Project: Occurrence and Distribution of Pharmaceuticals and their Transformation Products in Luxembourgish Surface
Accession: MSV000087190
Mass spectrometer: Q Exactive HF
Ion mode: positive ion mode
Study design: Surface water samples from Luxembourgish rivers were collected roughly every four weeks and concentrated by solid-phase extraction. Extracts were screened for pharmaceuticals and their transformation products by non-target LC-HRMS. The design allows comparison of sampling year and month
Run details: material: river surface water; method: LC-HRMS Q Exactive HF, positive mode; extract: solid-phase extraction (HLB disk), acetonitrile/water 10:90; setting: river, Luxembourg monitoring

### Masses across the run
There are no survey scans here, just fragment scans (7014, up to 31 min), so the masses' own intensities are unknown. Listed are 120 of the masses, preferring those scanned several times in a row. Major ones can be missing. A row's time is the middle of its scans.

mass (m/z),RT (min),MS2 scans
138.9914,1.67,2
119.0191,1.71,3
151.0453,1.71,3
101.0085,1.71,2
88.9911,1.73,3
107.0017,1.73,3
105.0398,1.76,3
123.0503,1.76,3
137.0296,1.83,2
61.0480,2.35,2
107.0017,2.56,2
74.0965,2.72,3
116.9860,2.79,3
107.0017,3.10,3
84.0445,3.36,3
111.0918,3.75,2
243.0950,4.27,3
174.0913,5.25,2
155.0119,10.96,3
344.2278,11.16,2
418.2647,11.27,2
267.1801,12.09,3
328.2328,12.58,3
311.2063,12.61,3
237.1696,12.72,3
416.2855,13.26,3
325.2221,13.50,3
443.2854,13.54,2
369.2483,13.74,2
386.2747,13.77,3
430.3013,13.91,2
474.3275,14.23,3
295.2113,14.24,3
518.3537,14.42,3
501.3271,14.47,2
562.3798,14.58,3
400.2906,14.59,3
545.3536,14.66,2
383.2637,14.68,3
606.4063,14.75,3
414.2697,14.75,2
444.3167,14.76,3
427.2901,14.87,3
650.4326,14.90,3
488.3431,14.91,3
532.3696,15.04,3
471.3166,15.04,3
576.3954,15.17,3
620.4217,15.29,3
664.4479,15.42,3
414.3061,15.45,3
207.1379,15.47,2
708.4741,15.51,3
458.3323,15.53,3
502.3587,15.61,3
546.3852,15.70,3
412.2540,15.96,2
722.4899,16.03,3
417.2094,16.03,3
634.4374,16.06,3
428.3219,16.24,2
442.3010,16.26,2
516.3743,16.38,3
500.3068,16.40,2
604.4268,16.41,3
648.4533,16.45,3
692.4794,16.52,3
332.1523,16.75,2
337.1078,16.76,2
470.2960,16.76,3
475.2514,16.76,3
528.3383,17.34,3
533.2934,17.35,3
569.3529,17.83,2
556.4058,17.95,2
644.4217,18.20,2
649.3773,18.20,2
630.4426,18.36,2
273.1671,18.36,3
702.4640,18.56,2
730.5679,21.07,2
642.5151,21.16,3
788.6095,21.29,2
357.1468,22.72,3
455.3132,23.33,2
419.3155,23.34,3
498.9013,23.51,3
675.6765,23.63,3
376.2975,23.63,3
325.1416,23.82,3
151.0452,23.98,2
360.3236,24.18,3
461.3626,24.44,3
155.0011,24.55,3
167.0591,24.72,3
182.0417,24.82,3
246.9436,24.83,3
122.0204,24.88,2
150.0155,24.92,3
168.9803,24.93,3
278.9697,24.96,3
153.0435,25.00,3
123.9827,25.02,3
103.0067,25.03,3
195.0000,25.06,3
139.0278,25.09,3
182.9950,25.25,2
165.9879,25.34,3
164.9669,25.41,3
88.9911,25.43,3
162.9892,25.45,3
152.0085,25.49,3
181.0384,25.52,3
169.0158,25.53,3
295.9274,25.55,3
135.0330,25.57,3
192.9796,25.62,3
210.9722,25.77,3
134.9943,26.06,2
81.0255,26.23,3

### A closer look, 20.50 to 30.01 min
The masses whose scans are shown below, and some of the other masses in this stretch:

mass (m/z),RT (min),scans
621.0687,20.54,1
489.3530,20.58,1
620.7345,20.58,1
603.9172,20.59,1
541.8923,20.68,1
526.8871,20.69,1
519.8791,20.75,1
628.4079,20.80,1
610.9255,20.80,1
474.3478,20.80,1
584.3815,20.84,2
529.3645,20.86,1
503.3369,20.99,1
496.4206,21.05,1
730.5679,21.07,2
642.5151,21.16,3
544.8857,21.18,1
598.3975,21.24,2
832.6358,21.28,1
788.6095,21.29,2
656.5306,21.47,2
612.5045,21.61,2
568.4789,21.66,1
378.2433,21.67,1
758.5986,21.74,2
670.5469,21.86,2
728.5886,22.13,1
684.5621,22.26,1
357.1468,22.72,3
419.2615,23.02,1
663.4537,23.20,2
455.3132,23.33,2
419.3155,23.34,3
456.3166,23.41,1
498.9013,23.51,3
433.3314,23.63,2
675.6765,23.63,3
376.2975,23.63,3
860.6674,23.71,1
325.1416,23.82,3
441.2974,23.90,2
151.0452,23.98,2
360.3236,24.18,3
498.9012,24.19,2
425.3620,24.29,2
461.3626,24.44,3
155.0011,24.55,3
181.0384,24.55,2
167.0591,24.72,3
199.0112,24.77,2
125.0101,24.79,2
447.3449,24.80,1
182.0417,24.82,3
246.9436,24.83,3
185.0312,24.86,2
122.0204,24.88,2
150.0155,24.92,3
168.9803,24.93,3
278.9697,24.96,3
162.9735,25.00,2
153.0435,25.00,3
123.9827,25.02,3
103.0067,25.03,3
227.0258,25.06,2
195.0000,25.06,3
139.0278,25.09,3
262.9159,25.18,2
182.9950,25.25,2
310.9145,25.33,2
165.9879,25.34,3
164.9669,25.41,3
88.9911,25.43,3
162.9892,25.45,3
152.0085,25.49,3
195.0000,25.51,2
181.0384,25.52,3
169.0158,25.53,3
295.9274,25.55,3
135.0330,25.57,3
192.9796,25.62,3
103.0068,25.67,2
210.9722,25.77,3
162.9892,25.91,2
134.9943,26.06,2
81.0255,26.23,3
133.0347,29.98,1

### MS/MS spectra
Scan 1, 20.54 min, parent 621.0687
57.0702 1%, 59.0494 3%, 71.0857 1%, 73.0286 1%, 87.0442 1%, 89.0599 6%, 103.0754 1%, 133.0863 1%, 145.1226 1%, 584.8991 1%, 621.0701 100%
Formula candidates: C30H21O13S+, score 0.52. Under C30H21O13S+: fragment formulas: 87.0442 C4H7O2+, 73.0286 C3H5O2+, 59.0494 C3H7O+.

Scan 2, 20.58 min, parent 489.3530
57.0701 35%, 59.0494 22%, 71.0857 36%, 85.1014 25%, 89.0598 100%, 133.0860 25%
Fragments with one fitting formula: 89.0598 C4H9O2+, 85.1014 C6H13+, 71.0857 C5H11+, 59.0494 C3H7O+, 57.0701 C4H9+.

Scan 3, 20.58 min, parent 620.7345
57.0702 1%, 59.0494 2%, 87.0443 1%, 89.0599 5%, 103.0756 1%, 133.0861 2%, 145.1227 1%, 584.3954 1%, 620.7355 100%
Fragments with one fitting formula: 145.1227 C8H17O2+, 103.0756 C5H11O2+, 89.0599 C4H9O2+, 87.0443 C4H7O2+, 59.0494 C3H7O+, 57.0702 C4H9+.

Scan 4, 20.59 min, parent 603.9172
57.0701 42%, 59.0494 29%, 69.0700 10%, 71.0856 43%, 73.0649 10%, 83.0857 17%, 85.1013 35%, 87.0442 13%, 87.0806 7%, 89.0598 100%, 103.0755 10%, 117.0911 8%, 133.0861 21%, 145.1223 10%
Fragments with one fitting formula: 103.0755 C5H11O2+, 89.0598 C4H9O2+, 87.0806 C5H11O+, 87.0442 C4H7O2+, 85.1013 C6H13+, 83.0857 C6H11+, 73.0649 C4H9O+, 71.0856 C5H11+, 69.0700 C5H9+, 59.0494 C3H7O+, 57.0701 C4H9+.

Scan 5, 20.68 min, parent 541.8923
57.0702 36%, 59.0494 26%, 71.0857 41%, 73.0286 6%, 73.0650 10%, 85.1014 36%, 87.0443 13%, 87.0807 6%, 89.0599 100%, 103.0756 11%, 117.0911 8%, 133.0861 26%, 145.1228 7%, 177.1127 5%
Fragments with one fitting formula: 145.1228 C8H17O2+, 103.0756 C5H11O2+, 89.0599 C4H9O2+, 87.0807 C5H11O+, 87.0443 C4H7O2+, 85.1014 C6H13+, 73.0650 C4H9O+, 73.0286 C3H5O2+, 71.0857 C5H11+, 59.0494 C3H7O+, 57.0702 C4H9+.

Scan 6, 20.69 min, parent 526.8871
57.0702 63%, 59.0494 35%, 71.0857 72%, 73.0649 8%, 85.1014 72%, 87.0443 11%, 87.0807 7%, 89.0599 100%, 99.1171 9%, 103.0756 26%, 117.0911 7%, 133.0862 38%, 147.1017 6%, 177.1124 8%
Fragments with one fitting formula: 133.0862 C6H13O3+, 103.0756 C5H11O2+, 99.1171 C7H15+, 89.0599 C4H9O2+, 87.0807 C5H11O+, 87.0443 C4H7O2+, 85.1014 C6H13+, 73.0649 C4H9O+, 71.0857 C5H11+, 59.0494 C3H7O+, 57.0702 C4H9+.

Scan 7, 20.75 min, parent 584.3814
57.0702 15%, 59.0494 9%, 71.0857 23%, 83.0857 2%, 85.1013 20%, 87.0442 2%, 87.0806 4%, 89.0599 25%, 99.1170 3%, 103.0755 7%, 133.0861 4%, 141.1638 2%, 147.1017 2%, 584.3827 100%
Fragments with one fitting formula: 141.1638 C10H21+, 103.0755 C5H11O2+, 99.1170 C7H15+, 89.0599 C4H9O2+, 87.0806 C5H11O+, 87.0442 C4H7O2+, 85.1013 C6H13+, 83.0857 C6H11+, 71.0857 C5H11+, 59.0494 C3H7O+, 57.0702 C4H9+. Formula candidates: C31H54NO9+, score 0.32.

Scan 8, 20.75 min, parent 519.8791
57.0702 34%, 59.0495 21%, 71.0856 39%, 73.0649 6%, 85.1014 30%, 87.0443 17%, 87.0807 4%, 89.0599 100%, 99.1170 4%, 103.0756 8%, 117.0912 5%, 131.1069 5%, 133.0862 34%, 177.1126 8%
Fragments with one fitting formula: 133.0862 C6H13O3+, 103.0756 C5H11O2+, 89.0599 C4H9O2+, 87.0443 C4H7O2+, 85.1014 C6H13+, 73.0649 C4H9O+, 71.0856 C5H11+, 59.0495 C3H7O+, 57.0702 C4H9+.

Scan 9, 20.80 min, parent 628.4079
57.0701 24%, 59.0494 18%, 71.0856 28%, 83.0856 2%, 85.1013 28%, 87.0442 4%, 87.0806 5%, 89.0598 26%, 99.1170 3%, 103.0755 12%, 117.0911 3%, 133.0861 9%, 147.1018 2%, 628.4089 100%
Fragments with one fitting formula: 147.1018 C7H15O3+, 103.0755 C5H11O2+, 99.1170 C7H15+, 89.0598 C4H9O2+, 87.0806 C5H11O+, 87.0442 C4H7O2+, 85.1013 C6H13+, 83.0856 C6H11+, 71.0856 C5H11+, 59.0494 C3H7O+, 57.0701 C4H9+. Formula candidates: C33H58NO10+, score 0.22.

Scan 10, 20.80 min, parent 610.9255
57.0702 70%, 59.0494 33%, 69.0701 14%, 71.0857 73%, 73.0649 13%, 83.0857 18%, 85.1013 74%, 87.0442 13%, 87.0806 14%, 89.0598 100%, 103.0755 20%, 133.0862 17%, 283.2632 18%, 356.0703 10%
Fragments with one fitting formula: 133.0862 C6H13O3+, 103.0755 C5H11O2+, 89.0598 C4H9O2+, 87.0806 C5H11O+, 87.0442 C4H7O2+, 85.1013 C6H13+, 83.0857 C6H11+, 73.0649 C4H9O+, 71.0857 C5H11+, 69.0701 C5H9+, 59.0494 C3H7O+, 57.0702 C4H9+.

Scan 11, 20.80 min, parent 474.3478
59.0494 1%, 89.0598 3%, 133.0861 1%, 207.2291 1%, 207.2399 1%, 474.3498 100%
Fragments with one fitting formula: 89.0598 C4H9O2+, 59.0494 C3H7O+.

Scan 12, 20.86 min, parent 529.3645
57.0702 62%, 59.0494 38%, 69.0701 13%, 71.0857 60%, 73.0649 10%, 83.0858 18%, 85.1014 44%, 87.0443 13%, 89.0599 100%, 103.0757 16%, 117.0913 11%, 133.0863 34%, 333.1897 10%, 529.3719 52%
Fragments with one fitting formula: 133.0863 C6H13O3+, 117.0913 C6H13O2+, 103.0757 C5H11O2+, 89.0599 C4H9O2+, 87.0443 C4H7O2+, 85.1014 C6H13+, 83.0858 C6H11+, 73.0649 C4H9O+, 71.0857 C5H11+, 69.0701 C5H9+, 59.0494 C3H7O+, 57.0702 C4H9+. Formula candidates: C29H54O6P+, score 0.48.

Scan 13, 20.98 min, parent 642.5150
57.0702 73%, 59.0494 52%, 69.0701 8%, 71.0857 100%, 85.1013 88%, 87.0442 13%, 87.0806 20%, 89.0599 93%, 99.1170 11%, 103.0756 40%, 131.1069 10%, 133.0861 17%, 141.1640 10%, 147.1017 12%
Ion C33H72NO10+, likely [M+NH4]+ of C33H68O10; structure open. Likely class: Organooxygen compounds.
Chance of each structure for C33H68O10 [M+NH4]+: CCCCCCCCCCCCOCC(C)OCC(C)OCC(C)OCCOCCOCCOCCOCCOCCO: 15% | CCCCCCCCCCCCCOCC(C)OCC(C)OCCOCCOCCOCCOCCOCCOCCO: 6% | none of these: 79%
Peak assignments: 57.0702: C4H9+ | 59.0494: C3H7O+ | 69.0701: C5H9+ | 71.0857: C5H11+ | 85.1013: C6H13+ | 87.0442: C4H7O2+ | 87.0806: C5H11O+ | 89.0599: C4H9O2+ | 99.1170: C7H15+ | 103.0756: C5H11O2+ | 131.1069: C7H15O2+ | 133.0861: C6H13O3+ | 141.1640: C10H21+ | 147.1017: C7H15O3+

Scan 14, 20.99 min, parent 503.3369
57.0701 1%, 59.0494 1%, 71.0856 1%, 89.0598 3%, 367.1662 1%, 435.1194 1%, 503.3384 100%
Formula candidates: C30H47O6+, score 0.51. If right, neutral C30H46O6, [M+H]+. Under C30H47O6+: fragments: 71.0856 C5H11+, 59.0494 C3H7O+, 57.0701 C4H9+.

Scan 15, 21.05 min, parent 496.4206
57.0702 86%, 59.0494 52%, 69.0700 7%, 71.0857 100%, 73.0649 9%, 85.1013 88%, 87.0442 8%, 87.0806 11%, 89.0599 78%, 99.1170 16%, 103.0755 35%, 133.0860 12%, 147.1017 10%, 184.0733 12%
Ion C26H58NO7+, likely [M+NH4]+ of C26H54O7; structure open. Likely class: Organooxygen compounds.
Chance of each structure for C26H54O7 [M+NH4]+: 3,6,9,12,15,18-Hexaoxadotriacontan-1-ol, CCCCCCCCCCCCCCOCCOCCOCCOCCOCCOCCO: 6% | CCCCCCCCCCCCCOCCOCCOCCOCCOCCOCCOC: 4% | none of these: 90%
Peak assignments: 57.0702: C4H9+ | 59.0494: C3H7O+ | 69.0700: C5H9+ | 71.0857: C5H11+ | 73.0649: C4H9O+ | 85.1013: C6H13+ | 87.0442: C4H7O2+ | 87.0806: C5H11O+ | 99.1170: C7H15+ | 103.0755: C5H11O2+ | 147.1017: C7H15O3+

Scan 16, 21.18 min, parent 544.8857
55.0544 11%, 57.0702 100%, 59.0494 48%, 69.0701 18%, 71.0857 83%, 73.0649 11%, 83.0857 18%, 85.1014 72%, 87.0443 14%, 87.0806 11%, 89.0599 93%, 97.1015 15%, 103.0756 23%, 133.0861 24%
Fragments with one fitting formula: 103.0756 C5H11O2+, 97.1015 C7H13+, 89.0599 C4H9O2+, 87.0806 C5H11O+, 87.0443 C4H7O2+, 85.1014 C6H13+, 83.0857 C6H11+, 73.0649 C4H9O+, 71.0857 C5H11+, 69.0701 C5H9+, 59.0494 C3H7O+, 57.0702 C4H9+, 55.0544 C4H7+.

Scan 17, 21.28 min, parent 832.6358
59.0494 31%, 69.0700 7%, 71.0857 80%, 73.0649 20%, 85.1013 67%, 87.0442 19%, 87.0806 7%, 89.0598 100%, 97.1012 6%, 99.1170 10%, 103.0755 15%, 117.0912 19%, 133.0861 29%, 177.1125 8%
[M+NH4]+ of C42H86O14; a weak lead is CCCCCCCCCCCCCCCCOCCOCCOCCOCCOCCOCCOCCOCCOCCOCCOCCOCCOCCO or something close to it. Likely class: Organooxygen compounds.
Peak assignments: 59.0494: C3H7O+ | 69.0700: C5H9+ | 71.0857: C5H11+ | 73.0649: C4H9O+ | 85.1013: C6H13+ | 87.0442: C4H7O2+ | 87.0806: C5H11O+ | 89.0598: C4H9O2+ | 97.1012: C7H13+ | 99.1170: C7H15+ | 103.0755: C5H11O2+ | 117.0912: C6H13O2+ | 133.0861: C6H13O3+ | 177.1125: C8H17O4+

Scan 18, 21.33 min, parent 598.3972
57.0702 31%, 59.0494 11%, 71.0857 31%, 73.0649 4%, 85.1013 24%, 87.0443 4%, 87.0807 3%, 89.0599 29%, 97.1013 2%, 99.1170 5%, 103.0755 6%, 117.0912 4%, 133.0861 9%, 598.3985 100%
Fragments with one fitting formula: 103.0755 C5H11O2+, 99.1170 C7H15+, 97.1013 C7H13+, 89.0599 C4H9O2+, 87.0807 C5H11O+, 87.0443 C4H7O2+, 85.1013 C6H13+, 73.0649 C4H9O+, 71.0857 C5H11+, 59.0494 C3H7O+, 57.0702 C4H9+. Formula candidates: C32H56NO9+, score 0.25.

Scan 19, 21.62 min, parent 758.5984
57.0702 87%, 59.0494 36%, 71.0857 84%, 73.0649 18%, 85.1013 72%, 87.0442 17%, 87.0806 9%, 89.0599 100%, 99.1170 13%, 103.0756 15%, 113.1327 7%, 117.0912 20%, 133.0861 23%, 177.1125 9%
Ion C39H84NO12+, likely [M+NH4]+ of C39H80O12; structure open. Likely class: Organooxygen compounds.
Chance of each structure for C39H80O12 [M+NH4]+: CCCCCCCCCCCCOCC(C)OCC(C)OCC(C)OCC(C)OCC(C)OCCOCCOCCOCCOCCOCCO: 9% | CCCCCCCCCCCCCOCC(C)OCC(C)OCC(C)OCC(C)OCCOCCOCCOCCOCCOCCOCCO (in silico): 7% | CCCCCCCCCCCCCCCCCOCCOCCOCCOCCOCCOCCOCCOCCOCCOCCOCCO: 4% | none of these: 80%
Peak assignments: 57.0702: C4H9+ | 59.0494: C3H7O+ | 71.0857: C5H11+ | 73.0649: C4H9O+ | 85.1013: C6H13+ | 87.0442: C4H7O2+ | 87.0806: C5H11O+ | 89.0599: C4H9O2+ | 99.1170: C7H15+ | 103.0756: C5H11O2+ | 113.1327: C8H17+ | 117.0912: C6H13O2+ | 133.0861: C6H13O3+ | 177.1125: C8H17O4+

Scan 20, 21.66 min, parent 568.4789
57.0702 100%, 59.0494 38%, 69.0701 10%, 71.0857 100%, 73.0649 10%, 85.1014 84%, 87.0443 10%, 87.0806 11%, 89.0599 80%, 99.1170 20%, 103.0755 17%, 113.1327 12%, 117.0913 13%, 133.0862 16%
Ion C30H66NO8+, likely [M+NH4]+ of C30H62O8; structure open. Likely class: Organooxygen compounds.
Chance of each structure for C30H62O8 [M+NH4]+: CCCCCCCCCCCCCOCC(C)OCC(C)OCC(C)OCCOCCOCCOCCO: 20% | CCCCCCCCCCCCCOCCOCCOCCOCCOCCOCCOCCOC(C)C: 5% | none of these: 75%
Peak assignments: 57.0702: C4H9+ | 59.0494: C3H7O+ | 69.0701: C5H9+ | 71.0857: C5H11+ | 73.0649: C4H9O+ | 85.1014: C6H13+ | 87.0443: C4H7O2+ | 87.0806: C5H11O+ | 99.1170: C7H15+ | 103.0755: C5H11O2+ | 113.1327: C8H17+ | 117.0913: C6H13O2+

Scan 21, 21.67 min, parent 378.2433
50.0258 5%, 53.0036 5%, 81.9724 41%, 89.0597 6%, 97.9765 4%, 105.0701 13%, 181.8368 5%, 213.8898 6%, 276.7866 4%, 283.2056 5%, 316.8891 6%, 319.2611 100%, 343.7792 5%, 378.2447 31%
Fragments with one fitting formula: 105.0701 C8H9+, 89.0597 C4H9O2+.

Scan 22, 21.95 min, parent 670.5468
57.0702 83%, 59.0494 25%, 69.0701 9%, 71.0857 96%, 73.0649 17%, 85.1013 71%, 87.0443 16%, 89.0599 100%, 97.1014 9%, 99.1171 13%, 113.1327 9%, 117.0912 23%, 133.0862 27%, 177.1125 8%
Ion C35H76NO10+, likely [M+NH4]+ of C35H72O10; structure open. Likely class: Organooxygen compounds.
Chance of each structure for C35H72O10 [M+NH4]+: CCCCCCCCCCCCOCC(C)OCC(C)OCC(C)OCC(C)OCC(C)OCCOCCOCCOCCO: 7% | CCCCCCCCCCCCOCCOCCOCCOCCOCCOCCOCCOCCOCCOCCCCC: 7% | CCCCCCCCCCCCOCCOCCOCCOCCOC(C)COC(C)COC(C)COC(C)COC(C)CO: 5% | CCCCCCCCCCCCOCCOCCOCCOCCOCCOCCOCCOCCOCCOCC(C)CC: 5% | none of these: 76%
Peak assignments: 57.0702: C4H9+ | 59.0494: C3H7O+ | 69.0701: C5H9+ | 71.0857: C5H11+ | 73.0649: C4H9O+ | 85.1013: C6H13+ | 87.0443: C4H7O2+ | 97.1014: C7H13+ | 99.1171: C7H15+ | 113.1327: C8H17+ | 117.0912: C6H13O2+

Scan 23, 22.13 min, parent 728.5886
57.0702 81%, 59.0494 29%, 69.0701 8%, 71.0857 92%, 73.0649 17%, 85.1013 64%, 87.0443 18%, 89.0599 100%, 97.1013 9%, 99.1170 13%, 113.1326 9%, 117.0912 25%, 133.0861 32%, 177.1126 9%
[M+NH4]+ of C38H78O11; a weak lead is CCCCCCCCCCCCCCCCCCOCCOCCOCCOCCOCCOCCOCCOCCOCCOCCO or something close to it. Likely class: Organooxygen compounds.
Peak assignments: 57.0702: C4H9+ | 59.0494: C3H7O+ | 69.0701: C5H9+ | 71.0857: C5H11+ | 73.0649: C4H9O+ | 85.1013: C6H13+ | 87.0443: C4H7O2+ | 97.1013: C7H13+ | 99.1170: C7H15+ | 113.1326: C8H17+ | 117.0912: C6H13O2+

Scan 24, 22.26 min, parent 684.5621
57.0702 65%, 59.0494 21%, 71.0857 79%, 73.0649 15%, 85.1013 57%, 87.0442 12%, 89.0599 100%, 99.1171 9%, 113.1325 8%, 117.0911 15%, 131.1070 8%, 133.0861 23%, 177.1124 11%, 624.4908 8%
Ion C36H78NO10+, likely [M+NH4]+ of C36H74O10; structure open. Likely class: Organooxygen compounds.
Chance of each structure for C36H74O10 [M+NH4]+: CCCCCCCCCCCCOCC(C)OCC(C)OCC(C)OCC(C)OCC(C)OCC(C)OCCOCCOCCO: 23% | CCCCCCCCCCCCCCCCCCOCCOCCOCCOCCOCCOCCOCCOCCOCCO: 6% | CCCCCCCCCCCCCCOCC(C)OCC(C)OCC(C)OCC(C)OCCOCCOCCOCCOCCO: 4% | none of these: 67%
Peak assignments: 57.0702: C4H9+ | 59.0494: C3H7O+ | 71.0857: C5H11+ | 73.0649: C4H9O+ | 85.1013: C6H13+ | 87.0442: C4H7O2+ | 99.1171: C7H15+ | 113.1325: C8H17+ | 117.0911: C6H13O2+ | 131.1070: C7H15O2+

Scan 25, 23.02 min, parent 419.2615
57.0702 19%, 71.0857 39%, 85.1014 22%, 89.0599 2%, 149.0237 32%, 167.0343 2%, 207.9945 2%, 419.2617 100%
Ion formula probably C17H35N6O6+. The call may need more than this one scan.
Chance of each structure for C17H34N6O6 [M+H]+: COCCN(COC)c1nc(N(CCOC)COC)nc(N(COC)COC)n1: 22% | none of these: 78%
Peak assignments: 57.0702: C4H9+ | 71.0857: C5H11+ | 85.1014: C6H13+ | 89.0599: C4H9O2+ | 149.0237: C8H5O3+ | 167.0343: C8H7O4+ | 419.2617: C17H35N6O6+ (precursor)

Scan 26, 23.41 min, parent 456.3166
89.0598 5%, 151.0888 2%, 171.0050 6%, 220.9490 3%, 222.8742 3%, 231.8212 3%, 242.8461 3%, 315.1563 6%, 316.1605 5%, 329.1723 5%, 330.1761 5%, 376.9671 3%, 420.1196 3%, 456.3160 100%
Ion formula probably C27H44NaO4+. What was isolated is the M+1 isotope of that ion.

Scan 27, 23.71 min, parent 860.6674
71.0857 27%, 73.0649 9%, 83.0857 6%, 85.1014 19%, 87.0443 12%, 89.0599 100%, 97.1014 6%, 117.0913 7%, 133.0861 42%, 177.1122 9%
[M+NH4]+ of C44H90O14; a weak lead is CCCCCCCCCCCCCCCCCCOCCOCCOCCOCCOCCOCCOCCOCCOCCOCCOCCOCCOCCO or something close to it.
Chance of each structure for C44H90O14 [M+NH4]+: CCCCCCCCCCCCCCCCCCOCCOCCOCCOCCOCCOCCOCCOCCOCCOCCOCCOCCOCCO: 32% | none of these: 68%
Peak assignments: 71.0857: C5H11+ | 73.0649: C4H9O+ | 83.0857: C6H11+ | 85.1014: C6H13+ | 87.0443: C4H7O2+ | 89.0599: C4H9O2+ | 97.1014: C7H13+ | 117.0913: C6H13O2+ | 133.0861: C6H13O3+ | 177.1122: C8H17O4+

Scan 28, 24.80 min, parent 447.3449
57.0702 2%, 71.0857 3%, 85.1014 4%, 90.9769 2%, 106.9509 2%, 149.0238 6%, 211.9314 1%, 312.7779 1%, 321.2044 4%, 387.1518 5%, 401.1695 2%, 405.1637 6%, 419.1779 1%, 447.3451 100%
Ion formula probably C26H48NaO4+. A better scan would help confirm this.

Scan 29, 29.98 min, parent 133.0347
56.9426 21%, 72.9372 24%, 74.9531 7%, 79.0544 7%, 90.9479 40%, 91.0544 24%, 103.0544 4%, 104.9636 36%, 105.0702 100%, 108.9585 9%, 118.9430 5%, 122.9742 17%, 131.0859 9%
No annotation.

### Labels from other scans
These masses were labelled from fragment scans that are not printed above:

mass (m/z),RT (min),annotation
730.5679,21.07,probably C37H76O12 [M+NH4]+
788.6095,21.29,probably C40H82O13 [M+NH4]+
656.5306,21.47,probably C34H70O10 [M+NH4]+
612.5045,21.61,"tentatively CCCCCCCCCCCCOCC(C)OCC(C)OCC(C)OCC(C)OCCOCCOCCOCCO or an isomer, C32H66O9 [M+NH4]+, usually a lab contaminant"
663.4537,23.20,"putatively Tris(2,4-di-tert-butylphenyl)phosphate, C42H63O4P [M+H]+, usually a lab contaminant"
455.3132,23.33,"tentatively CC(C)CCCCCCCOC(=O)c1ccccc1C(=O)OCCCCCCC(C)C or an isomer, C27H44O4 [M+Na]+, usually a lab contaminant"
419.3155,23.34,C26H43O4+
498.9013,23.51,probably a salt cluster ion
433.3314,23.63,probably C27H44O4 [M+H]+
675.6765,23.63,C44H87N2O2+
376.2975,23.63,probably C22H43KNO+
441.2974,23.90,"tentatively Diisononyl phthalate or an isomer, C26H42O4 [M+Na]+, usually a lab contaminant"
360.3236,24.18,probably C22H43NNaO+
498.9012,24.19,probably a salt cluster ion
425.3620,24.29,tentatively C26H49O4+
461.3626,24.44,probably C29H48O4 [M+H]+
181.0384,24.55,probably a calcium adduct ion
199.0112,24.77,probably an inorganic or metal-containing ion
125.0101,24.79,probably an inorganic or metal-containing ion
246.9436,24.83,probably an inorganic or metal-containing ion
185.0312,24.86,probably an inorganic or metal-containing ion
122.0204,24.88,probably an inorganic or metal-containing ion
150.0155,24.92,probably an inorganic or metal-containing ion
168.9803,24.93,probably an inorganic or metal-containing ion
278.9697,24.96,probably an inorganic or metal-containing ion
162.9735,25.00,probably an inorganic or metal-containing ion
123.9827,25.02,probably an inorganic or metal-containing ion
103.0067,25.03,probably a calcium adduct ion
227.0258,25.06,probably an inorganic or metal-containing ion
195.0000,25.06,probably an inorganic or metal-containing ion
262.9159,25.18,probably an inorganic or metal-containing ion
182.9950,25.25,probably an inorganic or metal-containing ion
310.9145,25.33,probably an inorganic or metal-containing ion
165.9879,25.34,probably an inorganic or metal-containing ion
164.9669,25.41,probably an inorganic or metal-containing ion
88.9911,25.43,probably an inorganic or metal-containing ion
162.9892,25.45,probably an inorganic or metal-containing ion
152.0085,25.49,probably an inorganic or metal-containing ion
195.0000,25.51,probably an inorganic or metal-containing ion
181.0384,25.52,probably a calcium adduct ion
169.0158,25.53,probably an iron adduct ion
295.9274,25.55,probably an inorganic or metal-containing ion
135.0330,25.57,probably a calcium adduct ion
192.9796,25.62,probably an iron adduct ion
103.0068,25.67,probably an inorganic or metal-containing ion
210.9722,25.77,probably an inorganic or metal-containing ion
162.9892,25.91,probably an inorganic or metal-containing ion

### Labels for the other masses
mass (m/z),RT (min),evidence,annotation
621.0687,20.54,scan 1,unknown
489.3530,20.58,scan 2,unknown
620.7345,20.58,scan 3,unknown
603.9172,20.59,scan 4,unknown
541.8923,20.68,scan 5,unknown
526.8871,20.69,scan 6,unknown
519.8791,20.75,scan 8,unknown
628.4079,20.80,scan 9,unknown
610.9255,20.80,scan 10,unknown
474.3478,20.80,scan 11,unknown
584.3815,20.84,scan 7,unknown
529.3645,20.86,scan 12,unknown
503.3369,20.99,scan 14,unknown
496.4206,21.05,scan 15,"probably C26H54O7 [M+NH4]+, in a PEG-type series, so probably a contaminant"
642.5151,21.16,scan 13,probably C33H68O10 [M+NH4]+
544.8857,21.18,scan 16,unknown
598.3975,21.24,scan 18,unknown
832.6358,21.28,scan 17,"tentatively CCCCCCCCCCCCCCCCOCCOCCOCCOCCOCCOCCOCCOCCOCCOCCOCCOCCOCCO or an isomer, C42H86O14 [M+NH4]+, usually a lab contaminant"
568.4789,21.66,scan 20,probably C30H62O8 [M+NH4]+
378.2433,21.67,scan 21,unknown
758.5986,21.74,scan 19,probably C39H80O12 [M+NH4]+
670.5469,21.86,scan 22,probably C35H72O10 [M+NH4]+
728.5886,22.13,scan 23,"tentatively CCCCCCCCCCCCCCCCCCOCCOCCOCCOCCOCCOCCOCCOCCOCCOCCO or an isomer, C38H78O11 [M+NH4]+, usually a lab contaminant"
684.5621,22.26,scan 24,probably C36H74O10 [M+NH4]+
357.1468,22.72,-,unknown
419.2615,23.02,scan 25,tentatively C17H35N6O6+
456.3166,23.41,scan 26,perhaps an isotope peak of C27H44NaO4+
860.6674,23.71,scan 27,"tentatively CCCCCCCCCCCCCCCCCCOCCOCCOCCOCCOCCOCCOCCOCCOCCOCCOCCOCCOCCO or an isomer, C44H90O14 [M+NH4]+, usually a lab contaminant"
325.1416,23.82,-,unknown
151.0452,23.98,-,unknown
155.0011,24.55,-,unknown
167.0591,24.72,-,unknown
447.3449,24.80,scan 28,tentatively C26H48NaO4+
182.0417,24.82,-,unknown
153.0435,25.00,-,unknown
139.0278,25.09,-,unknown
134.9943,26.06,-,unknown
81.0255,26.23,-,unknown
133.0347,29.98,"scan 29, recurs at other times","unknown (perhaps background, or a peak's tail)"